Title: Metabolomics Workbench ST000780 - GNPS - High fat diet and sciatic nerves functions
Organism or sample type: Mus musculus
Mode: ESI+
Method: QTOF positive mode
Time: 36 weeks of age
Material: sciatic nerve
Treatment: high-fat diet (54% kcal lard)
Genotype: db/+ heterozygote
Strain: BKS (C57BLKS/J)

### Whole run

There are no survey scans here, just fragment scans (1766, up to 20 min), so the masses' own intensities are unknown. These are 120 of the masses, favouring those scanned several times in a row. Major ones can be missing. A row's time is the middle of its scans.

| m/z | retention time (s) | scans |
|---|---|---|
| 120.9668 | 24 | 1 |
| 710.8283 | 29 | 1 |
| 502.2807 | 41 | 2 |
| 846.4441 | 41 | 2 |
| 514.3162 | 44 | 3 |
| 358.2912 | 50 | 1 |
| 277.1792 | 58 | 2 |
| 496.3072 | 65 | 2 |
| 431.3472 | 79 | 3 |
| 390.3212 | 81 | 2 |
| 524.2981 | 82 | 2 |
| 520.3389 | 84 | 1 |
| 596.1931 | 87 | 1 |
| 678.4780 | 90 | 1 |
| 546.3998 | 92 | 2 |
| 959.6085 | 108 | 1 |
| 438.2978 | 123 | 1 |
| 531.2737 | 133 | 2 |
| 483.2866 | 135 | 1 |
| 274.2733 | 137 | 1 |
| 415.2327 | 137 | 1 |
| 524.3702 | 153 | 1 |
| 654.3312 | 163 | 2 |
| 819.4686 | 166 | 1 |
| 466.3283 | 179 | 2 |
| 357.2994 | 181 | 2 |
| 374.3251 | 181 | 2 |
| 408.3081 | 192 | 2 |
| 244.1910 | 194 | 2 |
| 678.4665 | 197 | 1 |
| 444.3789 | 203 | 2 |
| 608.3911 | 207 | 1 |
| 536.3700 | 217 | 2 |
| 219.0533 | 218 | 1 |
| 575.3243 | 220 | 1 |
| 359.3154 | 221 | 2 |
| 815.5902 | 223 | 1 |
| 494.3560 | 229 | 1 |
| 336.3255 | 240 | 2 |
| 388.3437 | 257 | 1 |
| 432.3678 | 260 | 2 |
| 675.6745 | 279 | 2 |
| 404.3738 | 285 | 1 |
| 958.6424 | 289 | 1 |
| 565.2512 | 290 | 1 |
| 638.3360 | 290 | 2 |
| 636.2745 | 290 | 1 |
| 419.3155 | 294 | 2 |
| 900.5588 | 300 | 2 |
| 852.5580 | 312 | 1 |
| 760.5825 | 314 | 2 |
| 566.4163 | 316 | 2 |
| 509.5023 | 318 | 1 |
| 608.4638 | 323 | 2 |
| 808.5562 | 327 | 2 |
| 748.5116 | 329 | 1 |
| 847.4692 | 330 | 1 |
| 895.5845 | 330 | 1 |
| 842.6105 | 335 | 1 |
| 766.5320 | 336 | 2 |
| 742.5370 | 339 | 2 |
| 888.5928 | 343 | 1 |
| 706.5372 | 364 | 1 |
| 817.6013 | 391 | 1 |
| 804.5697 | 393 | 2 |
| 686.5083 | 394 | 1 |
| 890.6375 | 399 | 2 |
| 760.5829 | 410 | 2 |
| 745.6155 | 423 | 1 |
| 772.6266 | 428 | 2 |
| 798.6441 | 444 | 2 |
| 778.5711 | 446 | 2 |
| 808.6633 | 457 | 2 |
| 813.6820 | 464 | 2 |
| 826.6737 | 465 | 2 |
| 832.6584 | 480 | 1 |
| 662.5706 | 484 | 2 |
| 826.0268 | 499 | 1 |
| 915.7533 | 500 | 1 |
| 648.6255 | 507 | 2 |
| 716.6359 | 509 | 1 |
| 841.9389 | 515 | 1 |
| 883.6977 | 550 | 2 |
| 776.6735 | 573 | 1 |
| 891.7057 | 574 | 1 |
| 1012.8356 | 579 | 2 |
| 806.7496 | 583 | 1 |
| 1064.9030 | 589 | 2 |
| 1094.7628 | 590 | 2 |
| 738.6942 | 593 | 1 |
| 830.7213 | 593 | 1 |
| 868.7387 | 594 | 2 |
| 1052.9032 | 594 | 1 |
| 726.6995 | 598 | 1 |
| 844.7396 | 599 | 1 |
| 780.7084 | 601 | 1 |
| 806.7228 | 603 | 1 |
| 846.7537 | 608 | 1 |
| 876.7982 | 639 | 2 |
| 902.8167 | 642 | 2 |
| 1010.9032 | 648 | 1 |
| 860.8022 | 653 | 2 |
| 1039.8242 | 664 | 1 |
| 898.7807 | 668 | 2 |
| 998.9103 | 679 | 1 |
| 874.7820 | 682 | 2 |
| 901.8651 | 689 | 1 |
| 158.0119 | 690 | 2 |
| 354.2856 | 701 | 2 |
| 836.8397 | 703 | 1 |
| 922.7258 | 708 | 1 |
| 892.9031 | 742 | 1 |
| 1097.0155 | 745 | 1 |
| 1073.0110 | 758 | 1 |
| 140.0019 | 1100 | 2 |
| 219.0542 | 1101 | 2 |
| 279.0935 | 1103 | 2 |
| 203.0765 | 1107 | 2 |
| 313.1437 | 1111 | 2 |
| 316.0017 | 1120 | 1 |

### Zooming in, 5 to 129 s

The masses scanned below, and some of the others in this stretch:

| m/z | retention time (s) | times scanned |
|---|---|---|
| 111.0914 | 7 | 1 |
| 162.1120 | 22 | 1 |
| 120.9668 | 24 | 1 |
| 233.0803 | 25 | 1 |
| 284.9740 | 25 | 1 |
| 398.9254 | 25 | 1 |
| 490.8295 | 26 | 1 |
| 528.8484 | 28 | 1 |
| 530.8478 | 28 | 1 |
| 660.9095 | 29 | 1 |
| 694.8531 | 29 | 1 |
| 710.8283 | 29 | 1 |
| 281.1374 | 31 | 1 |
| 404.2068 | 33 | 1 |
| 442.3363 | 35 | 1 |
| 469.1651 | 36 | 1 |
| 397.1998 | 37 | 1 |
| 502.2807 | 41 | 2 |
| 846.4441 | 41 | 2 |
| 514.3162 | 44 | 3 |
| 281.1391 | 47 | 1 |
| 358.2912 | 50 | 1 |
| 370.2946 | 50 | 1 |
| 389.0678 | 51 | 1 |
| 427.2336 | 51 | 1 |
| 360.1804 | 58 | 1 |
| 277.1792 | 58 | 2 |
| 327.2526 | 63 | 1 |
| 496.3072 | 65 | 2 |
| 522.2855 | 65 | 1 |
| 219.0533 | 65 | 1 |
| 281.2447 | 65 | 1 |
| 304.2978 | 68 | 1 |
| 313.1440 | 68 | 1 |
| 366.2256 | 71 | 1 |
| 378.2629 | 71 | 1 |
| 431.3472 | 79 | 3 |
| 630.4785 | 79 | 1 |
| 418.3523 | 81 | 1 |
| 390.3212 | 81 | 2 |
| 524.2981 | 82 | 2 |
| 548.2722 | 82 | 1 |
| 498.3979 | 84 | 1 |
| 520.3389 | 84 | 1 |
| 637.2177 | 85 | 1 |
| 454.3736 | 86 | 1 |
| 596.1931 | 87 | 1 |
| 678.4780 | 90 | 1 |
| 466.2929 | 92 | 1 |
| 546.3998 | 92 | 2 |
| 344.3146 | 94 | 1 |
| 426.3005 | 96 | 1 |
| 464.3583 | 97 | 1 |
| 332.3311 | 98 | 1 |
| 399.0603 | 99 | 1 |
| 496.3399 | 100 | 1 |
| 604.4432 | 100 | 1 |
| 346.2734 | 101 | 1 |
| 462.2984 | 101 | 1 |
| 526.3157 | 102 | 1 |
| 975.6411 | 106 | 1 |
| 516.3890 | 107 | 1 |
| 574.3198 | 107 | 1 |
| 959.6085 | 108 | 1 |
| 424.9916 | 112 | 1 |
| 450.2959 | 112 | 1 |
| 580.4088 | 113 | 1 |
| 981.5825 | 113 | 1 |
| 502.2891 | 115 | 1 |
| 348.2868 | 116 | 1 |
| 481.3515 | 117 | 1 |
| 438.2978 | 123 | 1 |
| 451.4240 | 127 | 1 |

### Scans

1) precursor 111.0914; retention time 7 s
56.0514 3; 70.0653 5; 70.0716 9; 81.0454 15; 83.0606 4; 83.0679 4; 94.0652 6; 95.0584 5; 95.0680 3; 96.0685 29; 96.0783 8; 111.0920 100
Composition C6H11N2+; not identified further. Estimated probability 1.00.
Fragment ions:
  m/z 111.0920 C6H11N2+ precursor
  m/z 94.0652 C6H8N+ loss of NH3
  m/z 83.0606 C4H7N2+ loss of C2H4
  m/z 81.0454 C4H5N2+ loss of C2H6
  m/z 70.0653 C4H8N+ loss of C2H3N

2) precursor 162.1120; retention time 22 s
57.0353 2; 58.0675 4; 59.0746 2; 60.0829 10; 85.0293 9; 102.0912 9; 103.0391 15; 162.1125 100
Composition C7H16NO3+; not identified further. Estimated probability 1.00. Class: Organonitrogen compounds.
Fragment ions:
  m/z 162.1125 C7H16NO3+ precursor
  m/z 103.0391 C4H7O3+ loss of C3H9N
  m/z 102.0912 C5H12NO+ loss of C2H4O2
  m/z 85.0293 C4H5O2+

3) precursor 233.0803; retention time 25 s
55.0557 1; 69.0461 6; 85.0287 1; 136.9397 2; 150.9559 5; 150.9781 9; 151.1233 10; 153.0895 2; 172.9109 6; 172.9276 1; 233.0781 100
By mass alone: 85.0287 C4H5O2+, 69.0461 C3H5N2+. No confident formula. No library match.

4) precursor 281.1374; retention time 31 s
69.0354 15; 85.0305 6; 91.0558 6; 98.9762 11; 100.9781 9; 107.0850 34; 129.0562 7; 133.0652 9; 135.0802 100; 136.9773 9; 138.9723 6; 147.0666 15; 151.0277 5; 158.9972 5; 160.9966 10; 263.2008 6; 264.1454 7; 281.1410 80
Composition C15H21O5+; not identified further. Estimated probability 0.99.
Fragment ions:
  m/z 281.1410 C15H21O5+ precursor
  m/z 147.0666 C6H11O4+ loss of C9H10O
  m/z 135.0802 C9H11O+ loss of C6H10O4
  m/z 133.0652 C9H9O+ loss of C6H12O4
  m/z 107.0850 C8H11+ loss of C7H10O5

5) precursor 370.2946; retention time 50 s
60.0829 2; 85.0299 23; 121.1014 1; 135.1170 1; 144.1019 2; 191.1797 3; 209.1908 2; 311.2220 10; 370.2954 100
Lipid CAR 14:1 (C21H40NO4, [M]+), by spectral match.
Fragment ions:
  m/z 370.2954 C21H40NO4+ precursor
  m/z 311.2220 C18H31O4+ loss of C3H9N
  m/z 209.1908 C14H25O+ loss of C7H15NO3
  m/z 191.1797 C14H23+ loss of C7H17NO4

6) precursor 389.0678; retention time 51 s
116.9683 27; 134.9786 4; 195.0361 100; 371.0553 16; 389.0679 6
Possibly a dimer of the ion at 195.0361. Formula candidates: C13H18N4O6PS+ 0.22. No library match.

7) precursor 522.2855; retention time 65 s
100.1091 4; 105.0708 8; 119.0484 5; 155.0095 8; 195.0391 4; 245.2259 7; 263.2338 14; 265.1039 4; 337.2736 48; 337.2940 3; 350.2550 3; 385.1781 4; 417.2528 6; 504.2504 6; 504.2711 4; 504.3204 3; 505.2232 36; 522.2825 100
Ion formula probably C26H45NNaO6S+. Estimated probability 0.66.
Fragment ions:
  m/z 522.2825 C26H45NNaO6S+ precursor
  m/z 350.2550 C17H36NO6+ loss of C9H9NaS
  m/z 337.2940 C22H41S+ loss of C4H4NNaO6
  m/z 263.2338 C16H32NaO+
  m/z 119.0484 C8H7O+
  m/z 105.0708 C8H9+

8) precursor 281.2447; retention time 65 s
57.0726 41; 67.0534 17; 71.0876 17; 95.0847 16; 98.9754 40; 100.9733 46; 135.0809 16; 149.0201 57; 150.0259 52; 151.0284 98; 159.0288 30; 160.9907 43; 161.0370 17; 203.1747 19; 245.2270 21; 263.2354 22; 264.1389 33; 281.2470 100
Ion formula probably C18H33O2+. Another ion of the same compound would help confirm this.

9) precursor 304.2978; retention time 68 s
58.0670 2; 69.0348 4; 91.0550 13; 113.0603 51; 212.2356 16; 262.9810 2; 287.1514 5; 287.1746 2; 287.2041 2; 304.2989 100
By mass alone: 91.0550 C7H7+, 69.0348 C4H5O+. Possible markers: 91.0550 (benzyl or tropylium). No confident formula. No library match.

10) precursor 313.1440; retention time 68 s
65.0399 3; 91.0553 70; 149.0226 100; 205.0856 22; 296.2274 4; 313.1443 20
Composition C19H21O4+; not identified further. Possibly formed in the source. Estimated probability 1.00.
Fragment ions:
  m/z 313.1443 C19H21O4+ precursor
  m/z 205.0856 C12H13O3+ loss of C7H8O
  m/z 149.0226 C8H5O3+ loss of C11H16O
  m/z 91.0553 C7H7+

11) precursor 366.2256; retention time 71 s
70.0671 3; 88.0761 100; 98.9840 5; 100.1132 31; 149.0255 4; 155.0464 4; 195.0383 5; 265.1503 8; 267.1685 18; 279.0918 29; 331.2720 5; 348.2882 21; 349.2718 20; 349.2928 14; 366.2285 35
By mass alone: 100.1132 C6H14N+, 88.0761 C4H10NO+. No confident formula. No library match.

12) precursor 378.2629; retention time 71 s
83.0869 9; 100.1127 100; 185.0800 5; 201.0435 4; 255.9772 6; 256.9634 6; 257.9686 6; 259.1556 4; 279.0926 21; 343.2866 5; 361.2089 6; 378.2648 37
Likely formula C22H35NO4 ([M+H]+, ion C22H36NO4+). Estimated probability 0.92.
Fragment ions:
  m/z 378.2648 C22H36NO4+ precursor
  m/z 185.0800 C9H13O4+ loss of C13H23N
  m/z 100.1127 C6H14N+

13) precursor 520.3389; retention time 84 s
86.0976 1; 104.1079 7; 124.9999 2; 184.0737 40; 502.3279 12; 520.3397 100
lysophosphatidylcholine; LPC 18:2; C26H50NO7P; [M+H]+.
Fragment ions:
  m/z 520.3397 C26H51NO7P+ precursor
  m/z 502.3279 C26H49NO6P+ loss of H2O
  m/z 184.0737 C5H15NO4P+
  m/z 124.9999 C2H6O4P+
  m/z 104.1079 C5H14NO+

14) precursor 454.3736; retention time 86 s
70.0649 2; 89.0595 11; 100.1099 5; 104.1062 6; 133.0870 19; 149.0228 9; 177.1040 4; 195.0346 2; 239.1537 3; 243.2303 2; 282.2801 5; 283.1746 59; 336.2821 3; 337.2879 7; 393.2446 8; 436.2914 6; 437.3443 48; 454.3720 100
Likely formula C23H48O7 ([M+NH4]+, ion C23H52NO7+). Estimated probability 0.93. Class: Organooxygen compounds.
Chance of each structure for C23H48O7 [M+NH4]+:
  CCCCCCCCCCCOCCOCCOCCOCCOCCOCCO 39%
  CCCCCCCCCC(C)OCCOCCOCCOCCOCCOCCO (in silico) 3%
  something else 58%
Fragment ions:
  m/z 454.3720 C23H52NO7+ precursor
  m/z 437.3443 C23H49O7+ loss of NH3
  m/z 283.1746 C12H27O7+ loss of C11H25N
  m/z 133.0870 C6H13O3+
  m/z 89.0595 C4H9O2+

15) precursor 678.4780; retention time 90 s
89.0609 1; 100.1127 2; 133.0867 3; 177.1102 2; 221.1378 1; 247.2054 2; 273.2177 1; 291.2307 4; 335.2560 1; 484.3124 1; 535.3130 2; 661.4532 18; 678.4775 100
Likely formula C35H64O11 ([M+NH4]+, ion C35H68NO11+). Estimated probability 0.99.
Chance of each structure for C35H64O11 [M+NH4]+:
  CCCCCCCCCc1ccc(OCCOCCOCCOCCOCCOCCOCCOCCOCCOCCO)cc1 49%
  CCCCCCCCCc1ccccc1OCCOCCOCCOCCOCCOCCOCCOCCOCCOCCO 9%
  CCC(C)CCC(CC)c1ccc(OCCOCCOCCOCCOCCOCCOCCOCCOCCOCCO)cc1 4%
  CC(C)C(C)CC(C)(C)c1ccc(OCCOCCOCCOCCOCCOCCOCCOCCOCCOCCO)cc1 4%
  something else 34%
Fragment ions:
  m/z 678.4775 C35H68NO11+ precursor
  m/z 661.4532 C35H65O11+ loss of NH3
  m/z 535.3130 C26H47O11+ loss of C9H21N
  m/z 484.3124 C22H46NO10+ loss of C13H22O
  m/z 335.2560 C21H35O3+
  m/z 291.2307 C19H31O2+
  m/z 247.2054 C17H27O+
  m/z 221.1378 C10H21O5+
  m/z 133.0867 C6H13O3+
  m/z 89.0609 C4H9O2+

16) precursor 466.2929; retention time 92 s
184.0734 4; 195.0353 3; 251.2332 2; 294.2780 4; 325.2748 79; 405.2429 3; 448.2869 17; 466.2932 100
Fragments are those of a lysophosphatidylethanolamine. Mass fits LPE 17:1, C22H44NO7P, as [M+H]+. The chain is known only by its carbons and double bonds.
Fragment ions:
  m/z 466.2932 C22H45NO7P+ precursor
  m/z 325.2748 C20H37O3+ loss of C2H8NO4P
  m/z 294.2780 C19H36NO+ loss of C3H9O6P

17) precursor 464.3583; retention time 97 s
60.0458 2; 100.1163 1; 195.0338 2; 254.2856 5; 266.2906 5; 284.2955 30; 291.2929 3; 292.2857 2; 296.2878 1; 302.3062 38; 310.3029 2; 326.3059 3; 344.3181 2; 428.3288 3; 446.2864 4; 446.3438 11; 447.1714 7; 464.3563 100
Precursor loses C6H10O5 to 302.3062, C6H12O6 to 284.2955. No confident formula. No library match.

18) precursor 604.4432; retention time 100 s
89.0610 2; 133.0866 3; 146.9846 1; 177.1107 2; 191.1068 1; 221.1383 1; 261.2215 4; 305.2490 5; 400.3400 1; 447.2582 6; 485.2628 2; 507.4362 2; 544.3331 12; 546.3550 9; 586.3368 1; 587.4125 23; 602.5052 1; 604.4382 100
Ion formula probably C32H62NO9+. Estimated probability 0.59.
Chance of each structure for C32H58O9 [M+NH4]+:
  CCCCCCCCCCc1ccc(OCCOCCOCCOCCOCCOCCOCCOCCO)cc1 (in silico) 17%
  something else 83%
Fragment ions:
  m/z 604.4382 C32H62NO9+ precursor
  m/z 587.4125 C32H59O9+ loss of NH3
  m/z 447.2582 C22H39O9+ loss of C10H23N
  m/z 400.3400 C23H46NO4+
  m/z 305.2490 C20H33O2+
  m/z 261.2215 C18H29O+
  m/z 191.1068 C12H15O2+

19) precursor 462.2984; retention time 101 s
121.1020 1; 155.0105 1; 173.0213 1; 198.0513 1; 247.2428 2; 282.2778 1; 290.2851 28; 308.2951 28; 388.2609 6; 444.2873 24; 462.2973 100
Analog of LPE O-18:2; mass difference -2.0157, -H2. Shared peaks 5, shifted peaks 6. That gives C23H44NO6P ([M+H]+). Suggests two fewer hydrogens (one more ring or double bond). The scaffold is a hypothesis.
Fragment ions:
  m/z 462.2973 C23H45NO6P+ precursor
  m/z 444.2873 C23H43NO5P+ loss of H2O
  m/z 388.2609 C20H39NO4P+ loss of C3H6O2
  m/z 308.2951 C20H38NO+ loss of C3H7O5P
  m/z 290.2851 C20H36N+ loss of C3H9O6P
  m/z 155.0105 C3H8O5P+
  m/z 121.1020 C9H13+

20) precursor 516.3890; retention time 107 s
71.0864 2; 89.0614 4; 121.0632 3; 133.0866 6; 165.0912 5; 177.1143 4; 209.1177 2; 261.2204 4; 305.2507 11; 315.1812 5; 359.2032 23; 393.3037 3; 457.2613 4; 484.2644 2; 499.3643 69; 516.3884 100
Likely formula C28H50O7 ([M+NH4]+, ion C28H54NO7+). Estimated probability 0.94. Class: Benzene and substituted derivatives.
Chance of each structure for C28H50O7 [M+NH4]+:
  CCCCCCCCCCc1ccc(OCCOCCOCCOCCOCCOCCO)cc1 8%
  CCCCCCCC(C)(C)c1ccc(OCCOCCOCCOCCOCCOCCO)cc1 (in silico) 3%
  something else 89%
Fragment ions:
  m/z 516.3884 C28H54NO7+ precursor
  m/z 499.3643 C28H51O7+ loss of NH3
  m/z 315.1812 C16H27O6+
  m/z 261.2204 C18H29O+
  m/z 165.0912 C10H13O2+

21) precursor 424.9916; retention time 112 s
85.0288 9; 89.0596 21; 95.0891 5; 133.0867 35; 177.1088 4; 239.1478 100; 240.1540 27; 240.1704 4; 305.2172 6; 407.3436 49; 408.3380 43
By mass alone: 133.0867 C6H13O3+, 89.0596 C4H9O2+, 85.0288 C4H5O2+. Possible markers: 133.0867 (polyethylene glycol unit), 89.0596 (polyethylene glycol unit). No confident formula. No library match.

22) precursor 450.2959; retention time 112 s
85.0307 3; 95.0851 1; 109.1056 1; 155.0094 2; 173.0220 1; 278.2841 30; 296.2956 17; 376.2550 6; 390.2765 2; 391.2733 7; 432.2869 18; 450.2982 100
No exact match. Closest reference: LPE O-16:1 ([M+H]+ 438.2979), shifted by +12.0000 (+C). (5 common, 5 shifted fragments) That gives C22H44NO6P ([M+H]+). The link is tentative.
Fragment ions:
  m/z 450.2982 C22H45NO6P+ precursor
  m/z 432.2869 C22H43NO5P+ loss of H2O
  m/z 296.2956 C19H38NO+ loss of C3H7O5P
  m/z 278.2841 C19H36N+ loss of C3H9O6P
  m/z 155.0094 C3H8O5P+
  m/z 95.0851 C7H11+

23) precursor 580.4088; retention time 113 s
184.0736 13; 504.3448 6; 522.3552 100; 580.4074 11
No confident formula. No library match.

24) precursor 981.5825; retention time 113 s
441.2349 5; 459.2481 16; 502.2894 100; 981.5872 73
Ion formula probably C46H92N2NaO14P2+. This scan alone may not settle the call. Estimated probability 0.69.

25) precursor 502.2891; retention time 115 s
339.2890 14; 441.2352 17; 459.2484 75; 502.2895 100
Lipid LPE 18:1 (C23H46NO7P, [M+Na]+), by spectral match.
Fragment ions:
  m/z 502.2895 C23H46NNaO7P+ precursor
  m/z 459.2484 C21H41NaO7P+ loss of C2H5N
  m/z 441.2352 C21H39NaO6P+ loss of C2H7NO

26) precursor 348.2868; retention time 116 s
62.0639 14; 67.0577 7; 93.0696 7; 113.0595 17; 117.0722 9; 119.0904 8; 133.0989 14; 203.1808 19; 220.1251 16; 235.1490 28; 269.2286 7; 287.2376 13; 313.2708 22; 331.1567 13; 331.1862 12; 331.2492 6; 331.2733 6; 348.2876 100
Ion formula probably C22H38NO2+. This scan alone may not settle the call.

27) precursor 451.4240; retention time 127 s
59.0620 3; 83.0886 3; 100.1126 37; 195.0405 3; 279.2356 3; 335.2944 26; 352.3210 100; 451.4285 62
Formula only (level 4): C28H54N2O2, [M+H]+.
Fragment ions:
  m/z 451.4285 C28H55N2O2+ precursor
  m/z 352.3210 C22H42NO2+ loss of C6H13N
  m/z 335.2944 C22H39O2+ loss of C6H16N2
  m/z 100.1126 C6H14N+

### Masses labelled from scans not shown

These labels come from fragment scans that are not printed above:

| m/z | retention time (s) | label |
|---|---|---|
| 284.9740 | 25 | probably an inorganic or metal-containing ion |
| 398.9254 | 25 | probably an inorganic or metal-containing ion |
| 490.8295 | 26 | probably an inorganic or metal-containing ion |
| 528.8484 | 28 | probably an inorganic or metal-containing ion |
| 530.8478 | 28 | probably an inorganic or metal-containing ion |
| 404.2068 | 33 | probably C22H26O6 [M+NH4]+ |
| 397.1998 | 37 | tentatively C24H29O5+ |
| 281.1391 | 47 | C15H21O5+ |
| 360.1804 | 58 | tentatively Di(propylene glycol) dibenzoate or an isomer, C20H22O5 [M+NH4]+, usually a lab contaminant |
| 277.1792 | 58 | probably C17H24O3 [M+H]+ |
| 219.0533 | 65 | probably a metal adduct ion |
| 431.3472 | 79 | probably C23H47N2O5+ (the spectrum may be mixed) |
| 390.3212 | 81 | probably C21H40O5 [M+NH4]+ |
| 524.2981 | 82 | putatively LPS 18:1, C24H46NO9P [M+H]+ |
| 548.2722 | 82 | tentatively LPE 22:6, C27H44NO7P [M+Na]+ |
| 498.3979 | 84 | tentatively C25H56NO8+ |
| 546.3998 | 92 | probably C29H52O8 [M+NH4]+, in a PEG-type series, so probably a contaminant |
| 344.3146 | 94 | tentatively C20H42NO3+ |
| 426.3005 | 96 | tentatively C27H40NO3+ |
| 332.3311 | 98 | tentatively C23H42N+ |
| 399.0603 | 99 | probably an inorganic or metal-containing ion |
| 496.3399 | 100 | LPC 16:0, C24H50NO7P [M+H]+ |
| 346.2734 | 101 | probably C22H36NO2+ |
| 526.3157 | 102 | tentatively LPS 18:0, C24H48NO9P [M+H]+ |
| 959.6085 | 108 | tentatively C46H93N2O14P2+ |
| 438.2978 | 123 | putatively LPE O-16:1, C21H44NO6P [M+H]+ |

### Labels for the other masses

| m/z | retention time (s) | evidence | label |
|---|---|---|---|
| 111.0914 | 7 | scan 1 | C6H11N2+ |
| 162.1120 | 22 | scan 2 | C7H16NO3+ |
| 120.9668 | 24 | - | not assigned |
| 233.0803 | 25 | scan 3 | not assigned |
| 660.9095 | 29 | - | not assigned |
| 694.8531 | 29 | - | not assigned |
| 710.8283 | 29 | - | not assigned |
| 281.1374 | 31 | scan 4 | C15H21O5+ |
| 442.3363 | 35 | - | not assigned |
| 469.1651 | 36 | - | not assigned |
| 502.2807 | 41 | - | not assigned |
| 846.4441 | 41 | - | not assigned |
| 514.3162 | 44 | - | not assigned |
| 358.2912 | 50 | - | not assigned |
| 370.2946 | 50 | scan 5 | putatively CAR 14:1, C21H40NO4 [M]+, though it lies in a PEG-type series |
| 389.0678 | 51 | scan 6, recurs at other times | not assigned (perhaps background, or a peak's tail) |
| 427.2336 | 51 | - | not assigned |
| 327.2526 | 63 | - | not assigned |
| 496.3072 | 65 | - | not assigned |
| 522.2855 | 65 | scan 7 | tentatively C26H45NNaO6S+ |
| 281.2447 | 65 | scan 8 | tentatively C18H33O2+ |
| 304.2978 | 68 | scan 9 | not assigned |
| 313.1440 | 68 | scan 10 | C19H21O4+ |
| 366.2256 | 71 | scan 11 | not assigned |
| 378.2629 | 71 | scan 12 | probably C22H35NO4 [M+H]+ |
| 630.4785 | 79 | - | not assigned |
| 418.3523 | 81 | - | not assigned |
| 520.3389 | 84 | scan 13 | LPC 18:2, C26H50NO7P [M+H]+ |
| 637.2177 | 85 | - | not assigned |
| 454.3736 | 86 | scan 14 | probably C23H48O7 [M+NH4]+ |
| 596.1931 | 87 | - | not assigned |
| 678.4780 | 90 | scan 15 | probably C35H64O11 [M+NH4]+ |
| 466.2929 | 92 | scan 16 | LPE 17:1, C22H44NO7P [M+H]+ |
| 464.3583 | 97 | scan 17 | not assigned |
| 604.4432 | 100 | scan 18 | tentatively C32H62NO9+ |
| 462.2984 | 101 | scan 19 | probably C23H44NO6P [M+H]+ |
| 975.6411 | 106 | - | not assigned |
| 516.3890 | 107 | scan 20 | probably C28H50O7 [M+NH4]+ |
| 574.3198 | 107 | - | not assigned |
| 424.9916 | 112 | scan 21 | not assigned |
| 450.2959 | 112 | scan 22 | probably C22H44NO6P [M+H]+ |
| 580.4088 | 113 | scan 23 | not assigned |
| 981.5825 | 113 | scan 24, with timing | probably [2M+Na]+ of the molecule that gives 502.2891 (putatively LPE 18:1) |
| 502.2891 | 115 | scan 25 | putatively LPE 18:1, C23H46NO7P [M+Na]+ |
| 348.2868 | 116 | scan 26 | tentatively C22H38NO2+ |
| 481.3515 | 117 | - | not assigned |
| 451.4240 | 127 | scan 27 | probably C28H54N2O2 [M+H]+ |

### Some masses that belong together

- At 115 s, 2 masses probably come from one molecule, putatively LPE 18:1 (C23H46NO7P): 502.2891 [M+Na]+ and 981.5825 [2M+Na]+.